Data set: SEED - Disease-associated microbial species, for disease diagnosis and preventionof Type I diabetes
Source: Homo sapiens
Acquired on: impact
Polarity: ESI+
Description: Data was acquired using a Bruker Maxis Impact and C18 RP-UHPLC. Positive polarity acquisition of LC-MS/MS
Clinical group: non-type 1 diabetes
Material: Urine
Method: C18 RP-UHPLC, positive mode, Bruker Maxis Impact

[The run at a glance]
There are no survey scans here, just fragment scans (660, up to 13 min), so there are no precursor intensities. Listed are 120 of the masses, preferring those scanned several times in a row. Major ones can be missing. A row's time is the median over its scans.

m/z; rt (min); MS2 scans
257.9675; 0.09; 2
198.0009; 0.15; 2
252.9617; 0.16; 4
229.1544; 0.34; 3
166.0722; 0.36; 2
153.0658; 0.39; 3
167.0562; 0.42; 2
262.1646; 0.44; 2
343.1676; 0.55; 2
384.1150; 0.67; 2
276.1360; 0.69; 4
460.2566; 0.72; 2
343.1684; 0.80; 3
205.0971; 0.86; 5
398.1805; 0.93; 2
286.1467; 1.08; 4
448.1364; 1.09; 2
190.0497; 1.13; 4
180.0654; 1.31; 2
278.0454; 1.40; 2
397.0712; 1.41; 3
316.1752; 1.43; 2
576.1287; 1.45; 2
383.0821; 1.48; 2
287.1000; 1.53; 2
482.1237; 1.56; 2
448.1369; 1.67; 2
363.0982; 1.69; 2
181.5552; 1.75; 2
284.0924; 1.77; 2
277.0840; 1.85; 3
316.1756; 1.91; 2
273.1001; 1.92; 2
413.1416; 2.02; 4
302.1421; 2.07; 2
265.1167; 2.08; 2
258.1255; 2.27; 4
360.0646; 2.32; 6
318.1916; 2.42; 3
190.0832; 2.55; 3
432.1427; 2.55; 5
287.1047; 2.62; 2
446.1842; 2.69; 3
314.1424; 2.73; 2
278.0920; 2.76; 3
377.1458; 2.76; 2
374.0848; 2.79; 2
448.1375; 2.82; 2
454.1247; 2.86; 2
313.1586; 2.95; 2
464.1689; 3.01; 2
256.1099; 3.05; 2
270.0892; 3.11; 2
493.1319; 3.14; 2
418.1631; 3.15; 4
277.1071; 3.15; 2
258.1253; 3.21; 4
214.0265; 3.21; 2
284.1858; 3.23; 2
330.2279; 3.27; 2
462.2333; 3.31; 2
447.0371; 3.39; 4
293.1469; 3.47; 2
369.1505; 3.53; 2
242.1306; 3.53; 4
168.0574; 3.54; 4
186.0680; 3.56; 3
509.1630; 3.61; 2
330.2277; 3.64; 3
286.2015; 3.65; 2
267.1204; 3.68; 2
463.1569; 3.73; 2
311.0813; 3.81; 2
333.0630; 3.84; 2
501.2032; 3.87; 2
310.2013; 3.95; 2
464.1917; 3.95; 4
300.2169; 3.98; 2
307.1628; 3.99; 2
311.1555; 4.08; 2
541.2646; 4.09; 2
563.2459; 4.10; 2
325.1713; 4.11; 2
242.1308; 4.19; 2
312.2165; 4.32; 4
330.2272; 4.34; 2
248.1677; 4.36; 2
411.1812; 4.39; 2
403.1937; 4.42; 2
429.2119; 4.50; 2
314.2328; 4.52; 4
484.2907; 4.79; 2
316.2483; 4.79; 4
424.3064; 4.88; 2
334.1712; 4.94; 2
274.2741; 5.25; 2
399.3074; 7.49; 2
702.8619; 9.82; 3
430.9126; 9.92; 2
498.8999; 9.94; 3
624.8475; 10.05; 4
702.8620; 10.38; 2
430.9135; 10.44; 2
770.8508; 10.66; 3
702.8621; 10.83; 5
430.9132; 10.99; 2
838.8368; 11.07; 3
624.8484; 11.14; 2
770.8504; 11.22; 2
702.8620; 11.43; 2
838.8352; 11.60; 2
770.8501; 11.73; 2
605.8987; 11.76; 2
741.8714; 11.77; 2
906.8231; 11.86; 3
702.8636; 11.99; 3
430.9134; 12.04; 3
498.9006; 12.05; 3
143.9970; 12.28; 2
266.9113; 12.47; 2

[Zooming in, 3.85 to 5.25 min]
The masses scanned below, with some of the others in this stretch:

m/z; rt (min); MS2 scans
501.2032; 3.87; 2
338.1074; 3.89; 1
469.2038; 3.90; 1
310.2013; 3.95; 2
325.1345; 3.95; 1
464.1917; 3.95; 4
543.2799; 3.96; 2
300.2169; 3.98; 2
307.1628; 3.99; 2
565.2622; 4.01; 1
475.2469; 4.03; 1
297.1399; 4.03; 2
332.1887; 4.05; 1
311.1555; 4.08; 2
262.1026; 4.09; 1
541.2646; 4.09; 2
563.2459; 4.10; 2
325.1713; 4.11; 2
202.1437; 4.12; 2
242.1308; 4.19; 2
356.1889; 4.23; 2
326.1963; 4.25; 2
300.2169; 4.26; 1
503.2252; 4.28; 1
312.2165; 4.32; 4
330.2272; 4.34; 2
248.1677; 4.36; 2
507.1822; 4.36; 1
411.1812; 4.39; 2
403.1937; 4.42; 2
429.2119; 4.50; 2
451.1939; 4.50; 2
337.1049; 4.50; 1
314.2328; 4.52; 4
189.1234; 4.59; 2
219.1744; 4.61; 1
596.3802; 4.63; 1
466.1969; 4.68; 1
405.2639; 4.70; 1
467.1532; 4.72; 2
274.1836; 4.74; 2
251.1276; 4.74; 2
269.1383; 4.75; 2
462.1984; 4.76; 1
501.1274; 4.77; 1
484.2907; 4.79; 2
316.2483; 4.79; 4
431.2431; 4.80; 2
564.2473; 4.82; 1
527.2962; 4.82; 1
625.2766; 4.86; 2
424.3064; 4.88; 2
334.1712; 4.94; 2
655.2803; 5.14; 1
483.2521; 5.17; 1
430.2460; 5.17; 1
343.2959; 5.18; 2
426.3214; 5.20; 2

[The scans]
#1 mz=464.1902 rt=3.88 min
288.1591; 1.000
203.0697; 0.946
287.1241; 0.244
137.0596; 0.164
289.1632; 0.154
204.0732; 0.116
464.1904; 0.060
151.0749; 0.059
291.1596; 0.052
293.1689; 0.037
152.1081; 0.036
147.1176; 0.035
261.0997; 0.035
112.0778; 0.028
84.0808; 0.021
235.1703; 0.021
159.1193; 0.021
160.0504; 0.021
Ion C23H30NO9+, likely [M+H]+ of C23H29NO9; structure open.
Peak formulas, by exact mass: 137.0596: C8H9O2+; 151.0749: C9H11O2+; 203.0697: C12H11O3+; 288.1591: C17H22NO3+ (loss of C6H8O6); 291.1596: C17H23O4+ (loss of C6H7NO5); 464.1904: C23H30NO9+ precursor
Candidates for C23H29NO9 [M+H]+, with the chance of each: COc1cc(C=CC=CC(=O)N2CCCCC2)ccc1OC1OC(C(=O)O)C(O)C(O)C1O (in silico) 0.21; COc1ccc(C=CC=CC(=O)N2CCCCC2)cc1OC1OC(C(=O)O)C(O)C(O)C1O (in silico) 0.03; not listed 0.76

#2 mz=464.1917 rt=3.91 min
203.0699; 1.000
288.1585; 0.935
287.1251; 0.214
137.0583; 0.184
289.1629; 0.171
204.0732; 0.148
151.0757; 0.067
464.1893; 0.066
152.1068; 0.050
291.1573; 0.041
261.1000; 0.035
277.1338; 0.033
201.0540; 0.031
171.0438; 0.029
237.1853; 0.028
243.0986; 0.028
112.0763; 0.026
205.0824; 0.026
Ion C23H30NO9+, likely [M+H]+ of C23H29NO9; structure open.
Peak formulas, by exact mass: 151.0757: C9H11O2+; 152.1068: C9H14NO+; 203.0699: C12H11O3+; 288.1585: C17H22NO3+ (loss of C6H8O6); 464.1893: C23H30NO9+ precursor
Candidates for C23H29NO9 [M+H]+, with the chance of each: COc1cc(C=CC=CC(=O)N2CCCCC2)ccc1OC1OC(C(=O)O)C(O)C(O)C1O (in silico) 0.20; not listed 0.80

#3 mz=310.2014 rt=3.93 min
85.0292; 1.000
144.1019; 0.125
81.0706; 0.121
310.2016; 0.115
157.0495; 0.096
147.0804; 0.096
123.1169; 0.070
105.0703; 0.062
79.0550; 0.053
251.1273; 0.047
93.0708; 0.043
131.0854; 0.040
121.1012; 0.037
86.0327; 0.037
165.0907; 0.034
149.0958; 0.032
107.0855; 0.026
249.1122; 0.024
[M+H]+ of CAR 10:3, C17H27NO4 (rule-based lipid annotation). Double-bond position and branching are not determined.
Peak formulas, by exact mass: 79.0550: C6H7+; 81.0706: C6H9+; 85.0292: C4H5O2+; 93.0708: C7H9+; 105.0703: C8H9+; 123.1169: C9H15+ (loss of C8H13NO4); 131.0854: C10H11+ (loss of C7H17NO4); 144.1019: C7H14NO2+ (loss of C10H14O2); 147.0804: C10H11O+ (loss of C7H17NO3); 157.0495: C7H9O4+ (loss of C10H19N); 251.1273: C14H19O4+ (loss of C3H9N); 310.2016: C17H28NO4+ precursor

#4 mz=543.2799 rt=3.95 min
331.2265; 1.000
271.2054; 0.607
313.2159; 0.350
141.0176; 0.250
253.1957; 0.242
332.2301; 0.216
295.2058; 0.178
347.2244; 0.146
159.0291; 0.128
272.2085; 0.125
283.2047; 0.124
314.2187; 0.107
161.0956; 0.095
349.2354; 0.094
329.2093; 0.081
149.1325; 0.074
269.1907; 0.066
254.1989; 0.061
Ion C27H43O11+, likely [M+H]+ of C27H42O11; structure open.
Peak formulas, by exact mass: 141.0176: C6H5O4+; 149.1325: C11H17+; 159.0291: C6H7O5+; 161.0956: C11H13O+; 253.1957: C19H25+; 269.1907: C19H25O+; 271.2054: C19H27O+; 295.2058: C21H27O+; 313.2159: C21H29O2+; 331.2265: C21H31O3+
Candidates for C27H42O11 [M+H]+, with the chance of each: CC12CCC(OC3OC(C(=O)O)C(O)C(O)C3O)CC1CCC1C2C(=O)CC2(C)C1CCC2(O)C(O)CO 0.23; Cortolone-3-glucuronide, CC12CC(OC3OC(C(=O)O)C(O)C(O)C3O)CCC1CCC1C2C(=O)CC2(C)C1CCC2(O)C(O)CO 0.13; CC12CCC(O)CC1CCC1C2C(O)CC2(C)C1CCC2(O)C(=O)COC1OC(C(=O)O)C(O)C(O)C1O 0.05; not listed 0.59

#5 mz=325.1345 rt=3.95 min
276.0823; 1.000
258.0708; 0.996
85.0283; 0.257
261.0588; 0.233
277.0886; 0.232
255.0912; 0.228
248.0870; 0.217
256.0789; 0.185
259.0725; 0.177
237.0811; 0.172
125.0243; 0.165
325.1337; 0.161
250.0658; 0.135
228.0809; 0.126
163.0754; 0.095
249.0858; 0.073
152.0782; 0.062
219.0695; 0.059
[M+H]+ of C19H17FN2O2; best candidate, uncertain: CNCCCC1(c2ccc(F)cc2)OC(=O)c2cc(C#N)ccc21.
Peak formulas, by exact mass: 85.0283: C4H5O2+; 163.0754: C10H11O2+ (loss of C9H7FN2); 228.0809: C17H10N+; 248.0870: C17H11FN+ (loss of C2H7NO2); 250.0658: C16H9FNO+ (loss of C3H9NO); 255.0912: C18H11N2+; 258.0708: C18H9FN+; 261.0588: C17H8FNO+•; 276.0823: C18H11FNO+; 325.1337: C19H18FN2O2+ precursor
Candidates for C19H17FN2O2 [M+H]+, with the chance of each: CNCCCC1(c2ccc(F)cc2)OC(=O)c2cc(C#N)ccc21 0.53; not listed 0.47

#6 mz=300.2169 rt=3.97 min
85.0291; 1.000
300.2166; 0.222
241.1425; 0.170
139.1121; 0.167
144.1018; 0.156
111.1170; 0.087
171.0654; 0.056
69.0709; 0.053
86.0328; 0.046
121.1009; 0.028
acylcarnitine; CAR 9:1; C16H29NO4; [M+H]+. The chain is known only by its carbons and double bonds.
Peak formulas, by exact mass: 85.0291: C4H5O2+; 111.1170: C8H15+ (loss of C8H15NO4); 139.1121: C9H15O+ (loss of C7H15NO3); 144.1018: C7H14NO2+ (loss of C9H16O2); 171.0654: C8H11O4+ (loss of C8H19N); 300.2166: C16H30NO4+ precursor

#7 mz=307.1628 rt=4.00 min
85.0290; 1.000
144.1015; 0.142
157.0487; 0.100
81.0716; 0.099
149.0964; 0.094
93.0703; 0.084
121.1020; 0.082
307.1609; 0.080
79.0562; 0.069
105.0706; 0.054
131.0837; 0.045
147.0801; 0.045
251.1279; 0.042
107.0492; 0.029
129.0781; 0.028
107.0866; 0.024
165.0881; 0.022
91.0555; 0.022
Ion formula C14H24N2NaO4+; adduct and structure open. Class: Carboxylic acids and derivatives. This ion alone may not settle the call.
Peak formulas, by exact mass: 85.0290: C4H5O2+; 93.0703: C7H9+; 105.0706: C8H9+; 121.1020: C9H13+ (loss of C5H11N2NaO4); 144.1015: C7H14NO2+ (loss of C7H10NNaO2); 147.0801: C10H11O+; 149.0964: C10H13O+ (loss of C4H11N2NaO3); 157.0487: C7H9O4+ (loss of C7H15N2Na); 251.1279: C14H19O4+; 307.1609: C14H24N2NaO4+ precursor

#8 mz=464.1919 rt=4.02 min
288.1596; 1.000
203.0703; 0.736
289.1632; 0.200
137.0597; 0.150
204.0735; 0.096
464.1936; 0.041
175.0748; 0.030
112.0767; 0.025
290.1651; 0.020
Ion C23H30NO9+, likely [M+H]+ of C23H29NO9; structure open.
Peak formulas, by exact mass: 137.0597: C8H9O2+; 203.0703: C12H11O3+; 288.1596: C17H22NO3+ (loss of C6H8O6); 464.1936: C23H30NO9+ precursor
Candidates for C23H29NO9 [M+H]+, with the chance of each: COc1cc(C=CC=CC(=O)N2CCCCC2)ccc1OC1OC(C(=O)O)C(O)C(O)C1O (in silico) 0.21; COc1ccc(C=CC=CC(=O)N2CCCCC2)cc1OC1OC(C(=O)O)C(O)C(O)C1O (in silico) 0.03; not listed 0.76

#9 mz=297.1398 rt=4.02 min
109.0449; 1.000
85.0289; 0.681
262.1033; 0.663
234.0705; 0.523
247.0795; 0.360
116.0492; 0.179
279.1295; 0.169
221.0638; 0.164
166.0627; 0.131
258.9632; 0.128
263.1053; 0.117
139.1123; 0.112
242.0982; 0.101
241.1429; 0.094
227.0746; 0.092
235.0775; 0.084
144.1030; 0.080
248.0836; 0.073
[M+H]+ of C18H17FN2O; best candidate, uncertain: Didesmethyl-citalopram, N#Cc1ccc2c(c1)COC2(CCCN)c1ccc(F)cc1. Class: Benzene and substituted derivatives.
Peak formulas, by exact mass: 109.0449: C7H6F+ (loss of C11H12N2O); 116.0492: C8H6N+ (loss of C10H12FNO); 221.0638: C15H8FN+•; 234.0705: C16H9FN+; 242.0982: C15H13FNO+ (loss of C3H5N); 247.0795: C17H10FN+•; 262.1033: C18H13FN+ (loss of H2O + NH3); 279.1295: C18H16FN2+ (loss of H2O)
Candidates for C18H17FN2O [M+H]+, with the chance of each: Didesmethyl-citalopram, N#Cc1ccc2c(c1)COC2(CCCN)c1ccc(F)cc1 0.67; [C-]#[N+]c1ccc2c(c1)COC2(CCCN)c1ccc(F)cc1 0.12; not listed 0.21

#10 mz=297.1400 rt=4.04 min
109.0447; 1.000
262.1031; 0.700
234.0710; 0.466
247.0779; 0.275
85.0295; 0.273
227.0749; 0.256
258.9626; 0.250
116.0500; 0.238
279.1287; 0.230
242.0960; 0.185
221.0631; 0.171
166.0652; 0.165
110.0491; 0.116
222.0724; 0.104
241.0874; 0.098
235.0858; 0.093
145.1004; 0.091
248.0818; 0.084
[M+H]+ of C18H17FN2O. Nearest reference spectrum Didesmethyl-citalopram, N#Cc1ccc2c(c1)COC2(CCCN)c1ccc(F)cc1; the fit is partial, so an isomer is as likely.
Peak formulas, by exact mass: 109.0447: C7H6F+ (loss of C11H12N2O); 166.0652: C12H8N+ (loss of C6H10FNO); 221.0631: C15H8FN+•; 222.0724: C15H9FN+ (loss of C3H9NO); 227.0749: C14H10FNO+•; 234.0710: C16H9FN+; 235.0858: C15H11N2O+ (loss of C3H7F); 262.1031: C18H13FN+ (loss of H2O + NH3); 279.1287: C18H16FN2+ (loss of H2O)

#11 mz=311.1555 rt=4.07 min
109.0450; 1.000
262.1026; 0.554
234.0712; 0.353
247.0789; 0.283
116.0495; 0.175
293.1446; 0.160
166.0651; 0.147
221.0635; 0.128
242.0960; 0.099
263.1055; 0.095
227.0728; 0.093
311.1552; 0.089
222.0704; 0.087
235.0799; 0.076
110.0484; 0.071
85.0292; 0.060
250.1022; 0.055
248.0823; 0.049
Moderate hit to N-desmethyl-citalopram, CNCCCC1(c2ccc(F)cc2)OCc2cc(C#N)ccc21; C19H19FN2O as [M+H]+. The formula is firmer than the structure.
Peak formulas, by exact mass: 109.0450: C7H6F+; 166.0651: C12H8N+ (loss of C7H12FNO); 221.0635: C15H8FN+•; 234.0712: C16H9FN+; 247.0789: C17H10FN+•; 250.1022: C17H13FN+ (loss of C2H7NO); 262.1026: C18H13FN+; 293.1446: C19H18FN2+ (loss of H2O); 311.1552: C19H20FN2O+ precursor

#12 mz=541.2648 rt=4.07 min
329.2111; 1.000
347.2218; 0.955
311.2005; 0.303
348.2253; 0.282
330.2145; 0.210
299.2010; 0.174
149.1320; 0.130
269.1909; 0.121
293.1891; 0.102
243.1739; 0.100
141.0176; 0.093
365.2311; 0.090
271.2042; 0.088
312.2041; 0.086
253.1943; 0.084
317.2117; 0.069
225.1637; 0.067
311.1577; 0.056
[M+H]+ of C27H40O11; a weak lead is CC12CCC(OC3OC(C(=O)O)C(O)C(O)C3O)CC1CCC1C2C(=O)CC2(C)C1CCC2(O)C(=O)CO or something close to it.
Peak formulas, by exact mass: 141.0176: C6H5O4+; 149.1320: C11H17+; 225.1637: C17H21+; 243.1739: C17H23O+; 253.1943: C19H25+; 269.1909: C19H25O+; 293.1891: C21H25O+; 299.2010: C20H27O2+; 311.2005: C21H27O2+; 317.2117: C20H29O3+; 329.2111: C21H29O3+; 347.2218: C21H31O4+ (loss of C6H10O7); 365.2311: C21H33O5+ (loss of C6H8O6)
Candidates for C27H40O11 [M+H]+, with the chance of each: CC12CCC(OC3OC(C(=O)O)C(O)C(O)C3O)CC1CCC1C2C(=O)CC2(C)C1CCC2(O)C(=O)CO 0.33; CC12CCC(O)CC1CCC1C2C(=O)CC2(C)C1CCC2(O)C(=O)COC1OC(C(=O)O)C(O)C(O)C1O 0.23; not listed 0.44

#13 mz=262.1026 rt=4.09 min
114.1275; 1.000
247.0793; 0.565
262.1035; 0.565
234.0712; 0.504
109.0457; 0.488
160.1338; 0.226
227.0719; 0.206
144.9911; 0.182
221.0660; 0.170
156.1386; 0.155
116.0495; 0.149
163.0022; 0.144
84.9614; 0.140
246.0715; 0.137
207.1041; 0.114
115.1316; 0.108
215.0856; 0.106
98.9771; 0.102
Neutral losses: C2H4 to 234.0712. Small ions: 116.0495 C8H6N+.

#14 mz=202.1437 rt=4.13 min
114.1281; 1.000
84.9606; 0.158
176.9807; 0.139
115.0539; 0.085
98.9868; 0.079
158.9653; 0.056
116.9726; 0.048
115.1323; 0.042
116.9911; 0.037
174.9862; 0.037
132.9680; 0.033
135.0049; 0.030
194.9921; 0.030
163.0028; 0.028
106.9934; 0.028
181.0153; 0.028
[M+H]+ of C10H19NO3, probably N-Acetylaminooctanoic acid, CCCCCCC(NC(C)=O)C(=O)O.
Peak formulas, by exact mass: 114.1281: C7H16N+ (loss of C3H4O3)
Candidates for C10H19NO3 [M+H]+, with the chance of each: N-Acetylaminooctanoic acid, CCCCCCC(NC(C)=O)C(=O)O 0.74; not listed 0.26

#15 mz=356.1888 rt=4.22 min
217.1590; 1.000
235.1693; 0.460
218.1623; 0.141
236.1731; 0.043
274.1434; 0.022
Best ion formula, uncertain: C18H30NO4S+.
Peak formulas, by exact mass: 217.1590: C15H21O+ (loss of C3H9NO3S); 235.1693: C15H23O2+ (loss of C3H7NO2S)

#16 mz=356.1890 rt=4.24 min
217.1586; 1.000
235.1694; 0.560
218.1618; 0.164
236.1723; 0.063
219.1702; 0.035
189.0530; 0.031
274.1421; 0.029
Best ion formula, uncertain: C18H30NO4S+.
Peak formulas, by exact mass: 217.1586: C15H21O+ (loss of C3H9NO3S); 235.1694: C15H23O2+ (loss of C3H7NO2S)

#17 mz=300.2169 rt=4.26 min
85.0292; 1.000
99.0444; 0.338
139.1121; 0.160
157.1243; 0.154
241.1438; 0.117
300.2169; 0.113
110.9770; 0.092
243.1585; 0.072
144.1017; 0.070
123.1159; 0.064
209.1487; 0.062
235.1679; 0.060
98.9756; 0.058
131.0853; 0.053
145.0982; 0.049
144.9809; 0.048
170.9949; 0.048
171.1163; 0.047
CAR 9:1, C16H29NO4, [M+H]+; acylcarnitine by its class-specific fragments.
Peak formulas, by exact mass: 85.0292: C4H5O2+; 99.0444: C5H7O2+; 131.0853: C10H11+; 139.1121: C9H15O+ (loss of C7H15NO3); 144.1017: C7H14NO2+ (loss of C9H16O2); 171.1163: C13H15+; 241.1438: C13H21O4+ (loss of C3H9N); 243.1585: C13H23O4+ (loss of C3H7N); 300.2169: C16H30NO4+ precursor

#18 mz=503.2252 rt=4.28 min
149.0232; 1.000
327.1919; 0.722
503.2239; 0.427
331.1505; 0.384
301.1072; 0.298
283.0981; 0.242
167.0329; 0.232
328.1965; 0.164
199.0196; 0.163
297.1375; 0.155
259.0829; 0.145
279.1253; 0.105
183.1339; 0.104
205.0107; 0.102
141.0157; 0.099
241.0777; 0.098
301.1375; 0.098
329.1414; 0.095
Ion formula C25H36NaO9+; adduct and structure open. This ion alone may not settle the call.

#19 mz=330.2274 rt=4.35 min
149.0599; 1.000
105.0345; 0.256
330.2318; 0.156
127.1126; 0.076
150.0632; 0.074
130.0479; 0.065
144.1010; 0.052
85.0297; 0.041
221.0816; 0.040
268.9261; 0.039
Ion C17H32NO5+, likely [M+NH4]+ of C17H28O5; structure open. This scan alone may not settle the call.
Peak formulas, by exact mass: 105.0345: C7H5O+; 127.1126: C8H15O+; 149.0599: C9H9O2+

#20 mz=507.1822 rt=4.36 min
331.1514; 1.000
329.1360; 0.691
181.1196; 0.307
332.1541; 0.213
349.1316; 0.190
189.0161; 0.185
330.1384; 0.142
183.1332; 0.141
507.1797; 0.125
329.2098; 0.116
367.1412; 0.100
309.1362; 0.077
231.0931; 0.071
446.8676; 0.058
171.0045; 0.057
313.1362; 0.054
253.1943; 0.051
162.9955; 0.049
Ion C23H32NaO11+, likely [M+Na]+ of C23H32O11; structure open.
Peak formulas, by exact mass: 181.1196: C9H18NaO2+; 189.0161: C8H6NaO4+; 253.1943: C19H25+; 329.1360: C17H22NaO5+ (loss of C6H10O6); 329.2098: C19H30NaO3+ (loss of C4H2O8); 331.1514: C17H24NaO5+ (loss of C6H8O6); 507.1797: C23H32NaO11+ precursor

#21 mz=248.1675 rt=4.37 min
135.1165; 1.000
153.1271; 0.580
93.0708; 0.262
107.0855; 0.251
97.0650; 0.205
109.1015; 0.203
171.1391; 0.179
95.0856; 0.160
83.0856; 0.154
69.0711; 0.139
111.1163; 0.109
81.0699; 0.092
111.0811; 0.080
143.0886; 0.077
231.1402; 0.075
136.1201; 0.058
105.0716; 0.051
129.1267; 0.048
Ion formula C12H26NO2S+; adduct and structure open. This scan alone may not settle the call.
Peak formulas, by exact mass: 81.0699: C6H9+; 83.0856: C6H11+ (loss of C6H15NO2S); 93.0708: C7H9+; 95.0856: C7H11+; 97.0650: C6H9O+; 107.0855: C8H11+; 109.1015: C8H13+; 111.0811: C7H11O+; 111.1163: C8H15+ (loss of C4H11NO2S); 129.1267: C8H17O+ (loss of C4H9NOS); 135.1165: C10H15+; 143.0886: C8H15S+ (loss of C4H11NO2); 153.1271: C10H17O+

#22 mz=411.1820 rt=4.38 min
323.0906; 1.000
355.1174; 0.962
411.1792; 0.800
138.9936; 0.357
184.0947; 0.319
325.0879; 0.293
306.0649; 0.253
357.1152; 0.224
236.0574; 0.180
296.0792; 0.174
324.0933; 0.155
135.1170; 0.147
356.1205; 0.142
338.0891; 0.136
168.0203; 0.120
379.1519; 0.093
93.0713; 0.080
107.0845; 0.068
Small ions: 135.1170 C10H15+.

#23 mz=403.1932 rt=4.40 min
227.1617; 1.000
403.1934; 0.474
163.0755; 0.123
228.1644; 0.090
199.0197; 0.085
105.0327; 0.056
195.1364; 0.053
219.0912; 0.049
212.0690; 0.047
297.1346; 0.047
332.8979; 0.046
Ion C17H32NaO9+, likely [M+Na]+ of C17H32O9; structure open.
Peak formulas, by exact mass: 105.0327: C7H5O+; 163.0755: C10H11O2+; 195.1364: C10H20NaO2+; 227.1617: C11H24NaO3+ (loss of C6H8O6); 403.1934: C17H32NaO9+ precursor

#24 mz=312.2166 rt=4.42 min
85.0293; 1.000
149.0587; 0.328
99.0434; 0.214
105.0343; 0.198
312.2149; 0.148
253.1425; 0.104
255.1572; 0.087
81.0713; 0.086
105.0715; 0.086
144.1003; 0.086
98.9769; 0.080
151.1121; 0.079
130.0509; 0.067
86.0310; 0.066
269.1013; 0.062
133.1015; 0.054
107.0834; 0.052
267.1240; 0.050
Best ion formula, uncertain: C17H30NO4+. This scan alone may not settle the call.
Peak formulas, by exact mass: 85.0293: C4H5O2+; 99.0434: C5H7O2+; 105.0343: C7H5O+; 130.0509: C5H8NO3+ (loss of C12H22O); 133.1015: C10H13+ (loss of C7H17NO4); 151.1121: C10H15O+ (loss of C7H15NO3); 312.2149: C17H30NO4+ precursor

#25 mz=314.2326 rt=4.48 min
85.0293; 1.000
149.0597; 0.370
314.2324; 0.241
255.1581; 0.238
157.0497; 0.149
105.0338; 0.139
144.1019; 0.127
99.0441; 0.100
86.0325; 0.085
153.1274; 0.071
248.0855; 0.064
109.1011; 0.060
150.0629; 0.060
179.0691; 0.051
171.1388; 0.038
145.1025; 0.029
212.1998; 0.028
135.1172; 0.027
acylcarnitine; CAR 10:1; C17H31NO4; [M+H]+.
Peak formulas, by exact mass: 85.0293: C4H5O2+; 99.0441: C5H7O2+; 105.0338: C7H5O+; 109.1011: C8H13+; 144.1019: C7H14NO2+ (loss of C10H18O2); 149.0597: C9H9O2+; 153.1274: C10H17O+ (loss of C7H15NO3); 157.0497: C7H9O4+ (loss of C10H23N); 314.2324: C17H32NO4+ precursor

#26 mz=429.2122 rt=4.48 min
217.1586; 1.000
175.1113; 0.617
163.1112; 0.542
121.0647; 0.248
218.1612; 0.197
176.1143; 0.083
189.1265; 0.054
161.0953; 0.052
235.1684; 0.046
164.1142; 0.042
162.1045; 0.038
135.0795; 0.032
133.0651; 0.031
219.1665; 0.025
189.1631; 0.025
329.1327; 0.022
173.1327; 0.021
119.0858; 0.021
Ion C21H33O9+, likely [M+H]+ of C21H32O9; structure open.
Peak formulas, by exact mass: 121.0647: C8H9O+; 161.0953: C11H13O+; 163.1112: C11H15O+; 175.1113: C12H15O+; 189.1265: C13H17O+; 217.1586: C15H21O+

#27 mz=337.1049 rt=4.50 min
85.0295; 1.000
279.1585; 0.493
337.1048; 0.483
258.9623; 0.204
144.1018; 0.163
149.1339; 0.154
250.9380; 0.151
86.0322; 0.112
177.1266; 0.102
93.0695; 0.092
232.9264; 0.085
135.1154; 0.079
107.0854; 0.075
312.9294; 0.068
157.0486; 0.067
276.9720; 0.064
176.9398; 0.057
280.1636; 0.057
Best ion formula, uncertain: C18H18NaO5+. This ion alone may not settle the call.

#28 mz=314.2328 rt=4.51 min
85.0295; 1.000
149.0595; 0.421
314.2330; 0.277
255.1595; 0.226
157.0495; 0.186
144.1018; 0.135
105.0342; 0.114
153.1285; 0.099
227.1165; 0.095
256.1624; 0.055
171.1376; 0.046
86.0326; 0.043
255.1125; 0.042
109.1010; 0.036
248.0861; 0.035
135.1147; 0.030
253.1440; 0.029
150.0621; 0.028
[M+H]+ of CAR 10:1, C17H31NO4 (rule-based lipid annotation). Double-bond position and branching are not determined.
Peak formulas, by exact mass: 105.0342: C7H5O+; 144.1018: C7H14NO2+ (loss of C10H18O2); 149.0595: C9H9O2+; 157.0495: C7H9O4+ (loss of C10H23N); 171.1376: C10H19O2+ (loss of C7H13NO2); 255.1595: C14H23O4+ (loss of C3H9N); 314.2330: C17H32NO4+ precursor

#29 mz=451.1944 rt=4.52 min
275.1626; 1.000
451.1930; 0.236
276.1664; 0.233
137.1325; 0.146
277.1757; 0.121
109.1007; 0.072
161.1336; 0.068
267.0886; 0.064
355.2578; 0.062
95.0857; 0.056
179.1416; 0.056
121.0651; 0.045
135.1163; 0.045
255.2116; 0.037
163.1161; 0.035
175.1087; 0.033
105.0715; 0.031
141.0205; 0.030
Elutes with scan 26, and the two masses fit one molecule, C21H32O9, as [M+H]+ there and [M+Na]+ here. So this ion is probably C21H32NaO9+.
Peak formulas, by exact mass: 95.0857: C7H11+; 109.1007: C8H13+; 121.0651: C8H9O+; 135.1163: C10H15+; 137.1325: C10H17+; 179.1416: C10H20NaO+; 275.1626: C15H24NaO3+ (loss of C6H8O6); 451.1930: C21H32NaO9+ precursor

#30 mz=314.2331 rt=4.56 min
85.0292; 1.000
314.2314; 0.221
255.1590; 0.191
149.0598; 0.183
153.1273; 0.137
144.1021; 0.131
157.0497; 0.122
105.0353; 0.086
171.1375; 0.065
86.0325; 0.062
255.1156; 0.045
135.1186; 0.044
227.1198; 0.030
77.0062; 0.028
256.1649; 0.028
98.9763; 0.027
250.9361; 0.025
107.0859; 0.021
Level 3: CAR 10:1 | C17H31NO4 | [M+H]+. The chain is known only by its carbons and double bonds.
Peak formulas, by exact mass: 85.0292: C4H5O2+; 144.1021: C7H14NO2+ (loss of C10H18O2); 149.0598: C9H9O2+; 153.1273: C10H17O+ (loss of C7H15NO3); 157.0497: C7H9O4+ (loss of C10H23N); 171.1375: C10H19O2+ (loss of C7H13NO2); 255.1590: C14H23O4+ (loss of C3H9N); 314.2314: C17H32NO4+ precursor

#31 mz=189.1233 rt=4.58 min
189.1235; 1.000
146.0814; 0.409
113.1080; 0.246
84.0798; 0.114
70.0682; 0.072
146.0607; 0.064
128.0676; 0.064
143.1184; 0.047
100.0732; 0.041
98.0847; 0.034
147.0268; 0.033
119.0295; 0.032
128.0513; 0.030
Ion C8H17N2O3+, likely [M+H]+ of C8H16N2O3; structure open.
Peak formulas, by exact mass: 113.1080: C6H13N2+ (loss of C2H4O3); 143.1184: C7H15N2O+ (loss of CH2O2); 146.0814: C6H12NO3+ (loss of C2H5N); 189.1235: C8H17N2O3+ precursor
Candidates for C8H16N2O3 [M+H]+, with the chance of each: 2-(2-piperazin-1-ylethoxy)acetic acid, O=C(O)COCCN1CCNCC1 0.48; 2-hydroxy-1-[4-(2-hydroxyethyl)piperazin-1-yl]ethanone, O=C(CO)N1CCN(CCO)CC1 0.04; not listed 0.48

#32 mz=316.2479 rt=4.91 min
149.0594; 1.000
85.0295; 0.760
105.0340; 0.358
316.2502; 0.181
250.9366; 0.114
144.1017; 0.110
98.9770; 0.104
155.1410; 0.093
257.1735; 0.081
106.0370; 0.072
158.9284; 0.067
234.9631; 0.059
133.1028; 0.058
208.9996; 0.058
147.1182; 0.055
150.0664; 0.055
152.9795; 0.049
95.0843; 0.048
Level 3: CAR 10:0 | C17H33NO4 | [M+H]+. Branching and the place of the chain on the backbone are not determined.
Peak formulas, by exact mass: 105.0340: C7H5O+; 144.1017: C7H14NO2+ (loss of C10H20O2); 149.0594: C9H9O2+; 316.2502: C17H34NO4+ precursor

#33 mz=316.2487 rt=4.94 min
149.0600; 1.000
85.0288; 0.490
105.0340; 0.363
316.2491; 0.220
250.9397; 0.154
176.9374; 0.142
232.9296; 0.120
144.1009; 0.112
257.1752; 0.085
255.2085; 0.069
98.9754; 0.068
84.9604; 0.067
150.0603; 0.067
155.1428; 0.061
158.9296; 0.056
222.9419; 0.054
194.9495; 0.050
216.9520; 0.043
Level 3: CAR 10:0 | C17H33NO4 | [M+H]+.
Peak formulas, by exact mass: 85.0288: C4H5O2+; 105.0340: C7H5O+; 149.0600: C9H9O2+; 155.1428: C10H19O+ (loss of C7H15NO3); 257.1752: C14H25O4+ (loss of C3H9N); 316.2491: C17H34NO4+ precursor

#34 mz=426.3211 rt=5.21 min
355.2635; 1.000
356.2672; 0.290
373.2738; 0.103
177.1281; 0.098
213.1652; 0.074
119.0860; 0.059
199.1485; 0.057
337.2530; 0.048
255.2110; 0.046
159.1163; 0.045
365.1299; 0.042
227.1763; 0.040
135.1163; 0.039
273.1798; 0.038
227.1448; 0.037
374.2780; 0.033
[M+NH4]+ of C24H40O5: cholic acid, CC(CCC(=O)O)C1CCC2C3C(O)CC4CC(O)CCC4(C)C3CC(O)C12C, or an isomer much like it. Class: Steroids and steroid derivatives.
Peak formulas, by exact mass: 119.0860: C9H11+; 159.1163: C12H15+; 177.1281: C12H17O+; 199.1485: C15H19+; 337.2530: C24H33O+; 355.2635: C24H35O2+; 373.2738: C24H37O3+ (loss of 2 H2O + NH3)
Candidates for C24H40O5 [M+NH4]+, with the chance of each: cholic acid, CC(CCC(=O)O)C1CCC2C3C(O)CC4CC(O)CCC4(C)C3CC(O)C12C 0.44; Muricholic acid, CC(CCC(=O)O)C1CCC2C3C(O)C(O)C4CC(O)CCC4(C)C3CCC12C 0.10; CC(CCC(=O)O)C1C(O)CC2C3C(O)CC4CCCCC4(C)C3CC(O)C21C 0.07; CC(CCC(=O)O)C1CC(O)C2C3CCC4CC(O)CCC4(C)C3C(O)CC12C 0.05; 1,3,12-Trihydroxycholan-24-oic acid, CC(CCC(=O)O)C1CCC2C3CCC4CC(O)CC(O)C4(C)C3CC(O)C12C 0.04; not listed 0.30

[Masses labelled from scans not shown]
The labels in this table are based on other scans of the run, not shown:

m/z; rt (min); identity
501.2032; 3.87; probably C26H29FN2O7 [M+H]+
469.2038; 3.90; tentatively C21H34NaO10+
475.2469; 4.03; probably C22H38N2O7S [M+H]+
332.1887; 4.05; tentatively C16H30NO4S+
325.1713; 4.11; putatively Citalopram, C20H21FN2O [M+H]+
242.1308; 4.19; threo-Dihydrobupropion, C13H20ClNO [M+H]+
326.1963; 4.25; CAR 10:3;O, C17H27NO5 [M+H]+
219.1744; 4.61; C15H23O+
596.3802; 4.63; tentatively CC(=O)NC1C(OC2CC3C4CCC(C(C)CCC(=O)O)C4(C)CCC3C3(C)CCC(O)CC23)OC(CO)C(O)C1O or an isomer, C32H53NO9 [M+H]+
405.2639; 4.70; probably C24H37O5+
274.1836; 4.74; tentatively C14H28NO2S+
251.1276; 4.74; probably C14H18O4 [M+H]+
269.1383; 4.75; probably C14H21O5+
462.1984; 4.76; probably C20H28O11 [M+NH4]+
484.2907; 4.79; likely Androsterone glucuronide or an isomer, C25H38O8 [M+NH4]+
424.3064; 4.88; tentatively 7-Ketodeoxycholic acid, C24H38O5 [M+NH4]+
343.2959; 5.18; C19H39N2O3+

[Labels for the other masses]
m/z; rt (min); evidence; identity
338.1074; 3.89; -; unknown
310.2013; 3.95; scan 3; CAR 10:3, C17H27NO4 [M+H]+
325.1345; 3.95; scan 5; tentatively CNCCCC1(c2ccc(F)cc2)OC(=O)c2cc(C#N)ccc21, C19H17FN2O2 [M+H]+
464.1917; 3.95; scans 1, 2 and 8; probably C23H29NO9 [M+H]+
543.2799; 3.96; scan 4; probably C27H42O11 [M+H]+
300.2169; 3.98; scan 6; CAR 9:1, C16H29NO4 [M+H]+
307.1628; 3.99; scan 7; probably C14H24N2NaO4+
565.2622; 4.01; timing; probably [M+Na]+ of the molecule that gives 543.2799 (C27H42O11)
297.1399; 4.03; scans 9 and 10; tentatively Didesmethyl-citalopram, C18H17FN2O [M+H]+
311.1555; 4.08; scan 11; tentatively N-desmethyl-citalopram or an isomer, C19H19FN2O [M+H]+
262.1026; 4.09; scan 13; unknown
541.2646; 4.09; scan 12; tentatively CC12CCC(OC3OC(C(=O)O)C(O)C(O)C3O)CC1CCC1C2C(=O)CC2(C)C1CCC2(O)C(=O)CO or an isomer, C27H40O11 [M+H]+
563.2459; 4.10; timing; probably [M+Na]+ of the molecule that gives 541.2646 (C27H40O11)
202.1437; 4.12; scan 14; likely N-Acetylaminooctanoic acid, C10H19NO3 [M+H]+
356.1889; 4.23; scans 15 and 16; tentatively C18H30NO4S+
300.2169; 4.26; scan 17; CAR 9:1, C16H29NO4 [M+H]+
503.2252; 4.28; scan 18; probably C25H36NaO9+
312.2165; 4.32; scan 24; tentatively C17H30NO4+
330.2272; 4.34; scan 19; probably C17H28O5 [M+NH4]+
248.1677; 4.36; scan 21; probably C12H26NO2S+
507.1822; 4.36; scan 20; probably C23H32O11 [M+Na]+
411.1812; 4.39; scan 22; unknown
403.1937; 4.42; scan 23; probably C17H32O9 [M+Na]+
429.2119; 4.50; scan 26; probably C21H32O9 [M+H]+
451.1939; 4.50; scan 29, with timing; probably [M+Na]+ of the molecule that gives 429.2119 (C21H32O9)
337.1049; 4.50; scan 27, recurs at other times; tentatively C18H18NaO5+ (perhaps background, or a peak's tail)
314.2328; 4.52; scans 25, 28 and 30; CAR 10:1, C17H31NO4 [M+H]+
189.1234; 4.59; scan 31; probably C8H16N2O3 [M+H]+
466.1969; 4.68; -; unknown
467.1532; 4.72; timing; probably [M+Na]+ of the molecule that gives 462.1984 (C20H28O11)
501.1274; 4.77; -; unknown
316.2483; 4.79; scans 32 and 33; CAR 10:0, C17H33NO4 [M+H]+
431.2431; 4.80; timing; probably [M+H-2H2O]+ of the molecule that gives 484.2907 (likely Androsterone glucuronide or an isomer)
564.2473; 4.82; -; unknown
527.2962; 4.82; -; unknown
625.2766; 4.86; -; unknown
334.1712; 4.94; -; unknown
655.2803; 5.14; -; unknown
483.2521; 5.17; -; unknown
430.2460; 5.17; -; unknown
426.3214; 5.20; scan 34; cholic acid or an isomer, C24H40O5 [M+NH4]+

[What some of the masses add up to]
- At 3.96 min, 2 masses probably come from one molecule, C27H42O11: 543.2799 [M+H]+ and 565.2622 [M+Na]+.
- At 4.09 min, 2 masses probably come from one molecule, tentatively CC12CCC(OC3OC(C(=O)O)C(O)C(O)C3O)CC1CCC1C2C(=O)CC2(C)C1CCC2(O)C(=O)CO or an isomer (C27H40O11): 541.2646 [M+H]+ and 563.2459 [M+Na]+.
- At 4.50 min, 2 masses probably come from one molecule, C21H32O9: 429.2119 [M+H]+ and 451.1939 [M+Na]+.
- At 4.76 min, 2 masses probably come from one molecule, C20H28O11: 462.1984 [M+NH4]+ and 467.1532 [M+Na]+.
- At 4.79 min, 2 masses probably come from one molecule, likely Androsterone glucuronide or an isomer (C25H38O8): 484.2907 [M+NH4]+ and 431.2431 [M+H-2H2O]+.